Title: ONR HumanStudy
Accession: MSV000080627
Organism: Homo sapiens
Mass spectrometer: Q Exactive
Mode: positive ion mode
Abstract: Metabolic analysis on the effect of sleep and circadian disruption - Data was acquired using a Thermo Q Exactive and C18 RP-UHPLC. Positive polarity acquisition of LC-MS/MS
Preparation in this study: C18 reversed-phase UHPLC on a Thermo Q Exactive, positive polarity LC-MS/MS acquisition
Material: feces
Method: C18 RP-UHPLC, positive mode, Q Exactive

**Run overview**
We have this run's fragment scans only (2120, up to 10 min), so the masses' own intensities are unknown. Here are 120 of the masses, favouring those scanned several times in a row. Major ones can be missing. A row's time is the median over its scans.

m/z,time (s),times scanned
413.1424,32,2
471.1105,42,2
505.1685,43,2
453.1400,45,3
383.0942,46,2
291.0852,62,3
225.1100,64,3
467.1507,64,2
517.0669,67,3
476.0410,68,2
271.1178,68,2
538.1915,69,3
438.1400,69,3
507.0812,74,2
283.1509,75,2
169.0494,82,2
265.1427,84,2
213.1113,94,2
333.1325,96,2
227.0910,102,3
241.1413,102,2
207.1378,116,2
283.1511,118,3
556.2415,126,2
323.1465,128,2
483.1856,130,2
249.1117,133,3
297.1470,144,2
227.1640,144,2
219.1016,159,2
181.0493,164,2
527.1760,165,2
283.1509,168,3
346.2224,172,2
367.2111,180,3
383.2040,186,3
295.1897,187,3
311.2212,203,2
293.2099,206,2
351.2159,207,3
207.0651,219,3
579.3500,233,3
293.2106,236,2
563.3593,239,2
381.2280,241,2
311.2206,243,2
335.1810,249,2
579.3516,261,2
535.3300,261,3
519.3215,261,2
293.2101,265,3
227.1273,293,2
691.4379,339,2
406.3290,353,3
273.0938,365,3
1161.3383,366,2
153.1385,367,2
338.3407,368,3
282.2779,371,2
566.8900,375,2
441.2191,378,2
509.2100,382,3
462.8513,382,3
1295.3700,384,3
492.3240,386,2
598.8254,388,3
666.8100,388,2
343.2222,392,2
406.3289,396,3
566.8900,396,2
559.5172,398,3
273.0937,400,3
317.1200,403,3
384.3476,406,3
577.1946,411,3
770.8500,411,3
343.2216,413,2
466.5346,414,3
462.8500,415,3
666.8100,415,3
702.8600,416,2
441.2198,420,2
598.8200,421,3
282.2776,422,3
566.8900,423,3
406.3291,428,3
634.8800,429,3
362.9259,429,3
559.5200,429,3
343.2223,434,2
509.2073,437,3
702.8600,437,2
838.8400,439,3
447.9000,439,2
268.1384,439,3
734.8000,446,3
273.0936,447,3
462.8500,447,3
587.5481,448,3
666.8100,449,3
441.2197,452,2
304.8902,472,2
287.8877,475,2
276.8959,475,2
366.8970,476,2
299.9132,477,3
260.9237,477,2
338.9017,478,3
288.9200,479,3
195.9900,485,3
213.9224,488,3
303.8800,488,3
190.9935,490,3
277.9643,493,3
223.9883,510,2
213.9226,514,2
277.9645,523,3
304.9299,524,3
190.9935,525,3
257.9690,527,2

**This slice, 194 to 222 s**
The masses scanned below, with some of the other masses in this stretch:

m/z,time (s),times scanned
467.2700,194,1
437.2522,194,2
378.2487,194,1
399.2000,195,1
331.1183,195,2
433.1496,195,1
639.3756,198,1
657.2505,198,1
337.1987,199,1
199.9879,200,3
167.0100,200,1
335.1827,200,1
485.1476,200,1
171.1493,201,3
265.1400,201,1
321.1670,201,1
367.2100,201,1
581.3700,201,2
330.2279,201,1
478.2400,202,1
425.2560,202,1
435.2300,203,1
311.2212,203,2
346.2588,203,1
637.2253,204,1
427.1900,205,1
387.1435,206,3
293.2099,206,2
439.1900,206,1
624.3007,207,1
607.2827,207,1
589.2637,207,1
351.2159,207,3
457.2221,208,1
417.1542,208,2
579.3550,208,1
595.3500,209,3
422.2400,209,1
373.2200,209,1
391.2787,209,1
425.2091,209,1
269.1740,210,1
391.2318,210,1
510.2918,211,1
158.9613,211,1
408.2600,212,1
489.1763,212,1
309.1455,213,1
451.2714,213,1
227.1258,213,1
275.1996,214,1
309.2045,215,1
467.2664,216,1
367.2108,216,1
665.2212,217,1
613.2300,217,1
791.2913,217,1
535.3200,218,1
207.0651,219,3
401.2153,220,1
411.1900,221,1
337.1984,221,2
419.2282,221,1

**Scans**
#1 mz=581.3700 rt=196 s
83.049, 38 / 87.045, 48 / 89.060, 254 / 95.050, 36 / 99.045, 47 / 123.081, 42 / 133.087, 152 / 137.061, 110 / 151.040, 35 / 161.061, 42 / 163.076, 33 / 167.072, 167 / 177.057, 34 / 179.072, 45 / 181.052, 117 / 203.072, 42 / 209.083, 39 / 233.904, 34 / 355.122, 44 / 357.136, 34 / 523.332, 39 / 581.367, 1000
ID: Fragments with one fitting formula: 123.081 C8H11O+, 89.060 C4H9O2+, 87.045 C4H7O2+. Commonly read as 89.060 (polyethylene glycol unit), though other structures fit.

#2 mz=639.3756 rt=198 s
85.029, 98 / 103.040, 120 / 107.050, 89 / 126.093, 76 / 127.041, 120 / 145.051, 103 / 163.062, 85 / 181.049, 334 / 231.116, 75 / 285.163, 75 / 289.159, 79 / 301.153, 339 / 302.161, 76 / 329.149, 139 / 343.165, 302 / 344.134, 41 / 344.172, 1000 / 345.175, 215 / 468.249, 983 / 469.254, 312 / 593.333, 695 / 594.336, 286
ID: Ion formula probably C35H51N4O7+. Likely class: Tetrapyrroles and derivatives.
Peaks:
m/z 85.029 C4H5O2+
m/z 103.040 C4H7O3+
m/z 107.050 C7H7O+
m/z 145.051 C7H5N4+
m/z 163.062 C7H7N4O+
m/z 231.116 C18H15+
m/z 289.159 C21H21O+
m/z 302.161 C14H24NO6+
m/z 329.149 C18H21N2O4+
m/z 343.165 C19H23N2O4+
m/z 468.249 C26H34N3O5+ (loss of C9H17NO2)
m/z 593.333 C33H45N4O6+ (loss of C2H6O)

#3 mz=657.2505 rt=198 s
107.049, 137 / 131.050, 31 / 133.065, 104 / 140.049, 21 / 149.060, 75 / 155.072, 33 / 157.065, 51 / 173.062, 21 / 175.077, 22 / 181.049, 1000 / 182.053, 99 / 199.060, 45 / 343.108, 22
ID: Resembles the [M+H]+ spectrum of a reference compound (O=C(CCc1ccc(O)cc1)CC(CCc1ccc(O)cc1)OC1OC(COC(=O)C=Cc2ccc(O)cc2)C(O)C(O)C1O, m/z 623.2487); the precursor differs by +H2O2. So [M+H]+ of C34H40O13. Probably two hydroxyls across a double bond; the site is not known.
Peaks:
m/z 107.049 C7H7O+
m/z 131.050 C9H7O+
m/z 133.065 C9H9O+
m/z 149.060 C9H9O2+
m/z 157.065 C11H9O+
m/z 181.049 C9H9O4+
m/z 199.060 C9H11O5+

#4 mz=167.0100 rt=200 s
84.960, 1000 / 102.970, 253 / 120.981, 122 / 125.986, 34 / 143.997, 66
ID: Reads as calcium adduct ion (CaC3H8N2O2Na+).

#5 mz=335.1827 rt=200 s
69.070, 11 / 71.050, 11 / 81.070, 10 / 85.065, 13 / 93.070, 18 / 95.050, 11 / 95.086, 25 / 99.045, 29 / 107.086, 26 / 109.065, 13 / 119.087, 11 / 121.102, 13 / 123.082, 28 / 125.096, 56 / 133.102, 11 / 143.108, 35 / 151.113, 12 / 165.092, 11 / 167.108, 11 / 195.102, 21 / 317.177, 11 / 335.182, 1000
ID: Ion C17H28NaO5+, likely [M+Na]+ of C17H28O5; structure open. This scan alone may not settle the call.
Peaks:
m/z 69.070 C5H9+
m/z 71.050 C4H7O+
m/z 81.070 C6H9+
m/z 85.065 C5H9O+
m/z 93.070 C7H9+
m/z 95.050 C6H7O+
m/z 95.086 C7H11+
m/z 99.045 C5H7O2+
m/z 107.086 C8H11+
m/z 109.065 C7H9O+
m/z 119.087 C9H11+
m/z 121.102 C9H13+
m/z 123.082 C8H11O+
m/z 125.096 C8H13O+
m/z 133.102 C10H13+
m/z 151.113 C10H15O+ (loss of C7H13NaO4)
m/z 165.092 C10H13O2+ (loss of C7H15NaO3)
m/z 195.102 C11H15O3+ (loss of C6H13NaO2)
m/z 335.182 C17H28NaO5+ (precursor)

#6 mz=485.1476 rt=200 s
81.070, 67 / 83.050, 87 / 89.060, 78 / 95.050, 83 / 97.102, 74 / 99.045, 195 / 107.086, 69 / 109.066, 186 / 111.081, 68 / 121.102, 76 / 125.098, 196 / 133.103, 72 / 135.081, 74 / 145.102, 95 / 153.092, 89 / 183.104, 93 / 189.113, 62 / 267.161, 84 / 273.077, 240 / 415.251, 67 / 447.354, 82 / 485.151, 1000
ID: Fragments with one fitting formula: 145.102 C11H13+, 135.081 C9H11O+, 121.102 C9H13+, 109.066 C7H9O+, 107.086 C8H11+, 99.045 C5H7O2+, 97.102 C7H13+, 89.060 C4H9O2+, 81.070 C6H9+. Commonly read as 89.060 (polyethylene glycol unit), though other structures fit.

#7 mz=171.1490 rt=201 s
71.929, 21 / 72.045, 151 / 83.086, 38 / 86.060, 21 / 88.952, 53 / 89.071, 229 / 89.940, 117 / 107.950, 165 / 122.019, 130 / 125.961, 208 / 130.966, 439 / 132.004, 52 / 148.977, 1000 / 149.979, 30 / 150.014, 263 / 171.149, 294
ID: Ion formula probably C9H19N2O+. Much of the strong signal is not assigned to this ion.

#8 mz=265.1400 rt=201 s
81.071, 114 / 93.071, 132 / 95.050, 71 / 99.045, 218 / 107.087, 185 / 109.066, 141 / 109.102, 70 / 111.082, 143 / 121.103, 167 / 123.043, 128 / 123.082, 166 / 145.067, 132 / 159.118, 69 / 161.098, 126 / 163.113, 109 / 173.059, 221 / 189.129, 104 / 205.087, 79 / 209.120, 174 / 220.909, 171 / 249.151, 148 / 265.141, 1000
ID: Ion formula probably C13H22NaO4+. Another ion of the same compound would help confirm this.

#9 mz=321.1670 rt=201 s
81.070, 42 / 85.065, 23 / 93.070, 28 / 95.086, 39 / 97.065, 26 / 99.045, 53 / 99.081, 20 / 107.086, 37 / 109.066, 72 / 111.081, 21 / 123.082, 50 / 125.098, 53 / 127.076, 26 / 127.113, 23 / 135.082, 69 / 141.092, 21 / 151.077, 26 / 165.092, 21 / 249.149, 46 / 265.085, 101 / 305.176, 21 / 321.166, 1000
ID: Ion C16H26NaO5+, likely [M+Na]+ of C16H26O5; structure open.
Peaks:
m/z 81.070 C6H9+
m/z 85.065 C5H9O+
m/z 93.070 C7H9+
m/z 95.086 C7H11+
m/z 97.065 C6H9O+
m/z 99.045 C5H7O2+
m/z 99.081 C6H11O+
m/z 107.086 C8H11+
m/z 109.066 C7H9O+
m/z 111.081 C7H11O+
m/z 123.082 C8H11O+ (loss of C8H15NaO4)
m/z 127.076 C7H11O2+ (loss of C9H15NaO3)
m/z 127.113 C8H15O+ (loss of C8H11NaO4)
m/z 249.149 C15H21O3+
m/z 321.166 C16H26NaO5+ (precursor)

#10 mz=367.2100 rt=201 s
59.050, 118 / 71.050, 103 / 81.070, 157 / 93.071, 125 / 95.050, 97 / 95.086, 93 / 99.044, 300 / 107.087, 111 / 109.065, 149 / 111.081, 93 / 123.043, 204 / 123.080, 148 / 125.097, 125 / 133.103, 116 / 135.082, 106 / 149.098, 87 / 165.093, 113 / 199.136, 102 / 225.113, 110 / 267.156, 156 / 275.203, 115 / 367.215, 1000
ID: Ion C20H31O6+, likely [M+H]+ of C20H30O6; structure open. This scan alone may not settle the call.
Peaks:
m/z 59.050 C3H7O+
m/z 71.050 C4H7O+
m/z 81.070 C6H9+
m/z 93.071 C7H9+
m/z 95.050 C6H7O+
m/z 95.086 C7H11+
m/z 99.044 C5H7O2+
m/z 107.087 C8H11+
m/z 109.065 C7H9O+
m/z 111.081 C7H11O+
m/z 123.043 C7H7O2+
m/z 123.080 C8H11O+
m/z 225.113 C12H17O4+ (loss of C8H14O2)
m/z 367.215 C20H31O6+ (precursor)

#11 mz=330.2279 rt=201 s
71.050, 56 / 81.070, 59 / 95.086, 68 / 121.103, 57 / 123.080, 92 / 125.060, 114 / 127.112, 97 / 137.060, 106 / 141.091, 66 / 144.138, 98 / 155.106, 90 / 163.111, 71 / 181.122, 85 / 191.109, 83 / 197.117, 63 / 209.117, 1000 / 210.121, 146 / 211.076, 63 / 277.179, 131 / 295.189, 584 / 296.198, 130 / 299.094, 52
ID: Elutes with scan 5, and together they fit one molecule, C17H28O5, as [M+Na]+ there and [M+NH4]+ here. That would make the ion C17H32NO5+.

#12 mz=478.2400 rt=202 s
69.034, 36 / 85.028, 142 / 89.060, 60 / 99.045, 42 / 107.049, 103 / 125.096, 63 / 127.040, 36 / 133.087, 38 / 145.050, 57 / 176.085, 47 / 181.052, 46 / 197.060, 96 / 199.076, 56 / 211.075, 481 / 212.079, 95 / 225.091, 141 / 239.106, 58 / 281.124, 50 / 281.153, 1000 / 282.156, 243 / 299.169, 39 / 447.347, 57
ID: Ion C25H36NO8+, likely [M+NH4]+ of C25H32O8; structure open.
Peaks:
m/z 85.028 C4H5O2+
m/z 89.060 C4H9O2+
m/z 99.045 C5H7O2+
m/z 107.049 C7H7O+
m/z 125.096 C8H13O+
m/z 145.050 C6H9O4+
m/z 197.060 C13H9O2+
m/z 199.076 C13H11O2+
m/z 211.075 C14H11O2+
m/z 225.091 C15H13O2+
m/z 239.106 C16H15O2+
m/z 281.124 C11H21O8+ (loss of C14H15N)
m/z 281.153 C19H21O2+ (loss of C6H15NO6)

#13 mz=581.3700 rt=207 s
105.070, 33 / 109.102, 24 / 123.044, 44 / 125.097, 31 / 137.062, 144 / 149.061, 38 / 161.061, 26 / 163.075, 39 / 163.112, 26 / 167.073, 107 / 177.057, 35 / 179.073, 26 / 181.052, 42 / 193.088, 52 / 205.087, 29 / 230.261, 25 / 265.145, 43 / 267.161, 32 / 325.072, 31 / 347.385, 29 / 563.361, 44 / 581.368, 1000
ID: Mass differences fit H2O to 563.361. Fragments with one fitting formula: 125.097 C8H13O+, 109.102 C8H13+, 105.070 C8H9+.

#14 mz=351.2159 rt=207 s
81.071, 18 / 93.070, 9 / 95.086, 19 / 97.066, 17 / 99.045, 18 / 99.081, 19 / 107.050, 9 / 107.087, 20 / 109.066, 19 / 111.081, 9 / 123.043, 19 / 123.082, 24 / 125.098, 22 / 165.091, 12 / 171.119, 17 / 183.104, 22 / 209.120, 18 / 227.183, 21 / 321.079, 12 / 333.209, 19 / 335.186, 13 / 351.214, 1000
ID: Ion formula C20H31O5+; adduct and structure open. This scan alone may not settle the call.
Peaks:
m/z 81.071 C6H9+
m/z 93.070 C7H9+
m/z 95.086 C7H11+
m/z 97.066 C6H9O+
m/z 99.045 C5H7O2+
m/z 99.081 C6H11O+
m/z 107.050 C7H7O+
m/z 107.087 C8H11+
m/z 109.066 C7H9O+
m/z 111.081 C7H11O+
m/z 123.043 C7H7O2+
m/z 165.091 C10H13O2+ (loss of C10H18O3)
m/z 335.186 C19H27O5+ (loss of CH4)
m/z 351.214 C20H31O5+ (precursor)

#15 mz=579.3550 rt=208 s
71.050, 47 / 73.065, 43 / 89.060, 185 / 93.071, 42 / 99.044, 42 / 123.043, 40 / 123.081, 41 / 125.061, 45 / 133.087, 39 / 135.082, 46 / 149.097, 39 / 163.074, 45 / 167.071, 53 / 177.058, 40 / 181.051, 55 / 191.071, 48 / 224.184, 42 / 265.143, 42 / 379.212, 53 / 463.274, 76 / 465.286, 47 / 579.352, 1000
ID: Fragments with one fitting formula: 135.082 C9H11O+, 125.061 C7H9O2+, 123.081 C8H11O+, 93.071 C7H9+, 89.060 C4H9O2+. Commonly read as 89.060 (polyethylene glycol unit), though other structures fit.

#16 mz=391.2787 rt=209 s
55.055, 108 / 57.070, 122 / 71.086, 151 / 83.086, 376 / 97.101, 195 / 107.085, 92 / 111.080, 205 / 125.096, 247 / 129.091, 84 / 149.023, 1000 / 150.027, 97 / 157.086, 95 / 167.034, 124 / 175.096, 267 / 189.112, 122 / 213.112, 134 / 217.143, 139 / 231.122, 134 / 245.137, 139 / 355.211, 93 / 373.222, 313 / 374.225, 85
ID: Fragments with one fitting formula: 107.085 C8H11+, 97.101 C7H13+, 83.086 C6H11+, 71.086 C5H11+, 57.070 C4H9+, 55.055 C4H7+.

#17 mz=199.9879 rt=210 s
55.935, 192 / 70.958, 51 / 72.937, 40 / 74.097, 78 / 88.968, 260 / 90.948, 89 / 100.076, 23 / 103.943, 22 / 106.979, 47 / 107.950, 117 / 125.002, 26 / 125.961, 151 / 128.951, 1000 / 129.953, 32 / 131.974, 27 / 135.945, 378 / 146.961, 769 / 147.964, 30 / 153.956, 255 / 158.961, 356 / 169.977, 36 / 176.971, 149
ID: Likely inorganic or metal-containing ion.

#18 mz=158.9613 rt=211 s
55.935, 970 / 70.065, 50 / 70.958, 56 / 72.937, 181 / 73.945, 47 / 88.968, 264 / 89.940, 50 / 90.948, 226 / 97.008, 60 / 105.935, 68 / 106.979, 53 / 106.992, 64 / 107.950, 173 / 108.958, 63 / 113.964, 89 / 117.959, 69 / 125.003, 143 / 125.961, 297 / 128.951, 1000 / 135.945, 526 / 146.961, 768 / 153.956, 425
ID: Likely salt cluster ion.

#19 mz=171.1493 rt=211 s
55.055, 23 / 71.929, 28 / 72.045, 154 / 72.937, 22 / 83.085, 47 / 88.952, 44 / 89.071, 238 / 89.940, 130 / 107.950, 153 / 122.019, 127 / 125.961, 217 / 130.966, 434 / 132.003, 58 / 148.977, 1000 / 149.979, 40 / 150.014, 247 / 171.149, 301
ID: Ion formula probably C9H19N2O+. Much of the strong signal is not assigned to this ion.

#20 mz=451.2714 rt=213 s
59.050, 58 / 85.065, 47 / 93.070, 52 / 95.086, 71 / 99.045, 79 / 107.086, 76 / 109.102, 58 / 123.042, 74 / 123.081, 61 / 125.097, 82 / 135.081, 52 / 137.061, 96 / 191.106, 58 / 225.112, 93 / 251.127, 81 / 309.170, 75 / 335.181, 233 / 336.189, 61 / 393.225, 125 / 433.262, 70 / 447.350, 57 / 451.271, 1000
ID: Mass differences fit H2O to 433.262. Fragments with one fitting formula: 125.097 C8H13O+, 123.081 C8H11O+, 109.102 C8H13+, 107.086 C8H11+, 95.086 C7H11+, 93.070 C7H9+, 59.050 C3H7O+.

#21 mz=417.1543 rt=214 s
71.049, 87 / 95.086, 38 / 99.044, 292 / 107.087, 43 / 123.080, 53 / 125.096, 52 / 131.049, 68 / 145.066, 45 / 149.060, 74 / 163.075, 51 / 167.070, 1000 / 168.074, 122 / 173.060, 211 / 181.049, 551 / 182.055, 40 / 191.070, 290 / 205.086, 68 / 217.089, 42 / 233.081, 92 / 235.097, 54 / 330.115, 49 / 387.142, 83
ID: Ion C22H25O8+, likely [M+H]+ of C22H24O8; structure open.
Possible structures (probability):
COc1cc(C2OCC3C(c4cc(OC)c5c(c4)OCO5)OCC23)cc(OC)c1O as [M+H]+, p=0.07
COc1cc(C2OCC3C(c4cc(OC)c(O)c(OC)c4)OCC23)cc(C=O)c1O as [M+H]+, p=0.04
Ciwujiatone, COc1cc(C(=O)C2COC(c3cc(OC)c(O)c(OC)c3)C2CO)cc(OC)c1O as [M+H-H2O]+, p=0.04
1-Acetoxypinoresinol, COc1cc(C2OCC3(OC(C)=O)C(c4ccc(O)c(OC)c4)OCC23)ccc1O as [M+H]+, p=0.04
other, p=0.81
Peaks:
m/z 71.049 C4H7O+
m/z 99.044 C5H7O2+
m/z 107.087 C8H11+
m/z 123.080 C8H11O+
m/z 125.096 C8H13O+
m/z 131.049 C9H7O+
m/z 149.060 C9H9O2+
m/z 163.075 C10H11O2+
m/z 167.070 C9H11O3+
m/z 173.060 C11H9O2+
m/z 181.049 C9H9O4+
m/z 191.070 C11H11O3+
m/z 205.086 C12H13O3+
m/z 233.081 C13H13O4+ (loss of C9H12O4)
m/z 235.097 C13H15O4+ (loss of C9H10O4)
m/z 387.142 C21H23O7+ (loss of CH2O)

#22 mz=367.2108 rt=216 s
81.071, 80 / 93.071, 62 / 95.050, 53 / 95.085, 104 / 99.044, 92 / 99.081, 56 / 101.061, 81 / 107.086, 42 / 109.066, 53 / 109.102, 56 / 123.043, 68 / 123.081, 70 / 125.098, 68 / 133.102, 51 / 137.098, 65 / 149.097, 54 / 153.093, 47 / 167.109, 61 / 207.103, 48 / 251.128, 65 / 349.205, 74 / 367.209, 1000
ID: Ion formula probably C20H31O6+.
Peaks:
m/z 81.071 C6H9+
m/z 93.071 C7H9+
m/z 95.050 C6H7O+
m/z 95.085 C7H11+
m/z 99.044 C5H7O2+
m/z 99.081 C6H11O+
m/z 101.061 C5H9O2+
m/z 107.086 C8H11+
m/z 109.066 C7H9O+
m/z 109.102 C8H13+
m/z 123.043 C7H7O2+
m/z 123.081 C8H11O+
m/z 133.102 C10H13+
m/z 207.103 C12H15O3+ (loss of C8H16O3)
m/z 251.128 C14H19O4+ (loss of C6H12O2)
m/z 367.209 C20H31O6+ (precursor)

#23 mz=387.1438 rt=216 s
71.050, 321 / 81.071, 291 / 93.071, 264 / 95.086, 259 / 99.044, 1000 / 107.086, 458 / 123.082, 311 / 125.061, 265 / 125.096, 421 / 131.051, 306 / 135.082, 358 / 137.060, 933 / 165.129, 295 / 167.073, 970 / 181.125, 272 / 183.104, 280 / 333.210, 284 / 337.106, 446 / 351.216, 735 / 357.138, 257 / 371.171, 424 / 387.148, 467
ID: Ion formula probably C21H23O7+.
Peaks:
m/z 71.050 C4H7O+
m/z 81.071 C6H9+
m/z 93.071 C7H9+
m/z 95.086 C7H11+
m/z 99.044 C5H7O2+
m/z 107.086 C8H11+
m/z 123.082 C8H11O+
m/z 125.096 C8H13O+
m/z 137.060 C8H9O2+
m/z 337.106 C20H17O5+

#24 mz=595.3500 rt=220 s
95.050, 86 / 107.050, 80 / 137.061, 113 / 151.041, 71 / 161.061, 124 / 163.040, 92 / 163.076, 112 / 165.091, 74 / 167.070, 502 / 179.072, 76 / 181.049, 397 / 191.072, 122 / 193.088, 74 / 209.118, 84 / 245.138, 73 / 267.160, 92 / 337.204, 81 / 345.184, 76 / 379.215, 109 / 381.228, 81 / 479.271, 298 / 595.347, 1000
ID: Not annotated.

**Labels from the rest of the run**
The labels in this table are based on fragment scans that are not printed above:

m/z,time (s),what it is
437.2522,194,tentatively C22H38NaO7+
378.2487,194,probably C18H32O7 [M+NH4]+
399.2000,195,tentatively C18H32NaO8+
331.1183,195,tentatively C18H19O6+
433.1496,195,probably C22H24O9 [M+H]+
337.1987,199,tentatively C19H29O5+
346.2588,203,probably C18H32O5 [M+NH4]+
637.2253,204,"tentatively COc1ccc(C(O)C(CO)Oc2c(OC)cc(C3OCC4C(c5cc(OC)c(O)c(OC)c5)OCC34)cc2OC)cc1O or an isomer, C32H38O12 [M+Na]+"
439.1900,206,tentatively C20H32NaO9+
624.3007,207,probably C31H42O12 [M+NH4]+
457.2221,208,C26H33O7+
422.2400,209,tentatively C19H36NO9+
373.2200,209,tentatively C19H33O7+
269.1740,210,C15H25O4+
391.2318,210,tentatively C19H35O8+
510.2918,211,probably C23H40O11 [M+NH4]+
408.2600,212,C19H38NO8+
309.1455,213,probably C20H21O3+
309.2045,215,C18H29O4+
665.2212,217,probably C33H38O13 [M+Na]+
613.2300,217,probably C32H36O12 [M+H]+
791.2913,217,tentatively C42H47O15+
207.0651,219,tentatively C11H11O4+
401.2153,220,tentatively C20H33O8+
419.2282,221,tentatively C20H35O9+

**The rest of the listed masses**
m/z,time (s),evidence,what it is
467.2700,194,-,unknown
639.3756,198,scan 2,tentatively C35H51N4O7+
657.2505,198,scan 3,probably C34H40O13 [M+H]+
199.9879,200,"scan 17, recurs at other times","probably an inorganic or metal-containing ion (perhaps background, or a peak's tail)"
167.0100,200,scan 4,probably a calcium adduct ion
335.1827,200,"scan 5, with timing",probably [M+Na]+ of the molecule that gives 330.2279 (C17H28O5)
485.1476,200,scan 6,unknown
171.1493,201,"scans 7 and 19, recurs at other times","tentatively C9H19N2O+ (the spectrum may be mixed) (perhaps background, or a peak's tail)"
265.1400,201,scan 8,tentatively C13H22NaO4+
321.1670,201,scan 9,probably C16H26O5 [M+Na]+
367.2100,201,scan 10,probably C20H30O6 [M+H]+
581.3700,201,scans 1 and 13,unknown
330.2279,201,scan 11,probably C17H28O5 [M+NH4]+ (the spectrum may be mixed)
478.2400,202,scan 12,probably C25H32O8 [M+NH4]+
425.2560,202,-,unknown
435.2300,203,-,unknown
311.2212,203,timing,probably [M+H-H2O]+ of the molecule that gives 346.2588 (C18H32O5)
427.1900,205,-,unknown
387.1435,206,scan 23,tentatively C21H23O7+
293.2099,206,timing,probably [M+H-2H2O]+ of the molecule that gives 346.2588 (C18H32O5)
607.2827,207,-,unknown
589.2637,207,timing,probably [M+H-H2O]+ of the molecule that gives 624.3007 (C31H42O12)
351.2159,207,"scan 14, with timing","probably C20H31O5+, though it may just be [M+Na]+ of the molecule that gives 346.2588 (C18H32O5)"
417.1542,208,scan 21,probably C22H24O8 [M+H]+
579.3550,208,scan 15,unknown
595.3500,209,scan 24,unknown
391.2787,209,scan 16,unknown
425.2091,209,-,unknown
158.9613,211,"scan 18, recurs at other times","probably a salt cluster ion (perhaps background, or a peak's tail)"
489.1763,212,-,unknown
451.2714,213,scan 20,unknown
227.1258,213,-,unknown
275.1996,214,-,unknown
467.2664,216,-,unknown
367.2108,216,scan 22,tentatively C20H31O6+
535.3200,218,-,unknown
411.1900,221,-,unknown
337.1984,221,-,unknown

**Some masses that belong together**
- At 201 s, 2 masses probably come from one molecule, C17H28O5: 330.2279 [M+NH4]+ and 335.1827 [M+Na]+.
- At 203 s, 3 masses probably come from one molecule, C18H32O5: 346.2588 [M+NH4]+, 311.2212 [M+H-H2O]+ and 293.2099 [M+H-2H2O]+.
- At 207 s, 2 masses probably come from one molecule, C31H42O12: 624.3007 [M+NH4]+ and 589.2637 [M+H-H2O]+.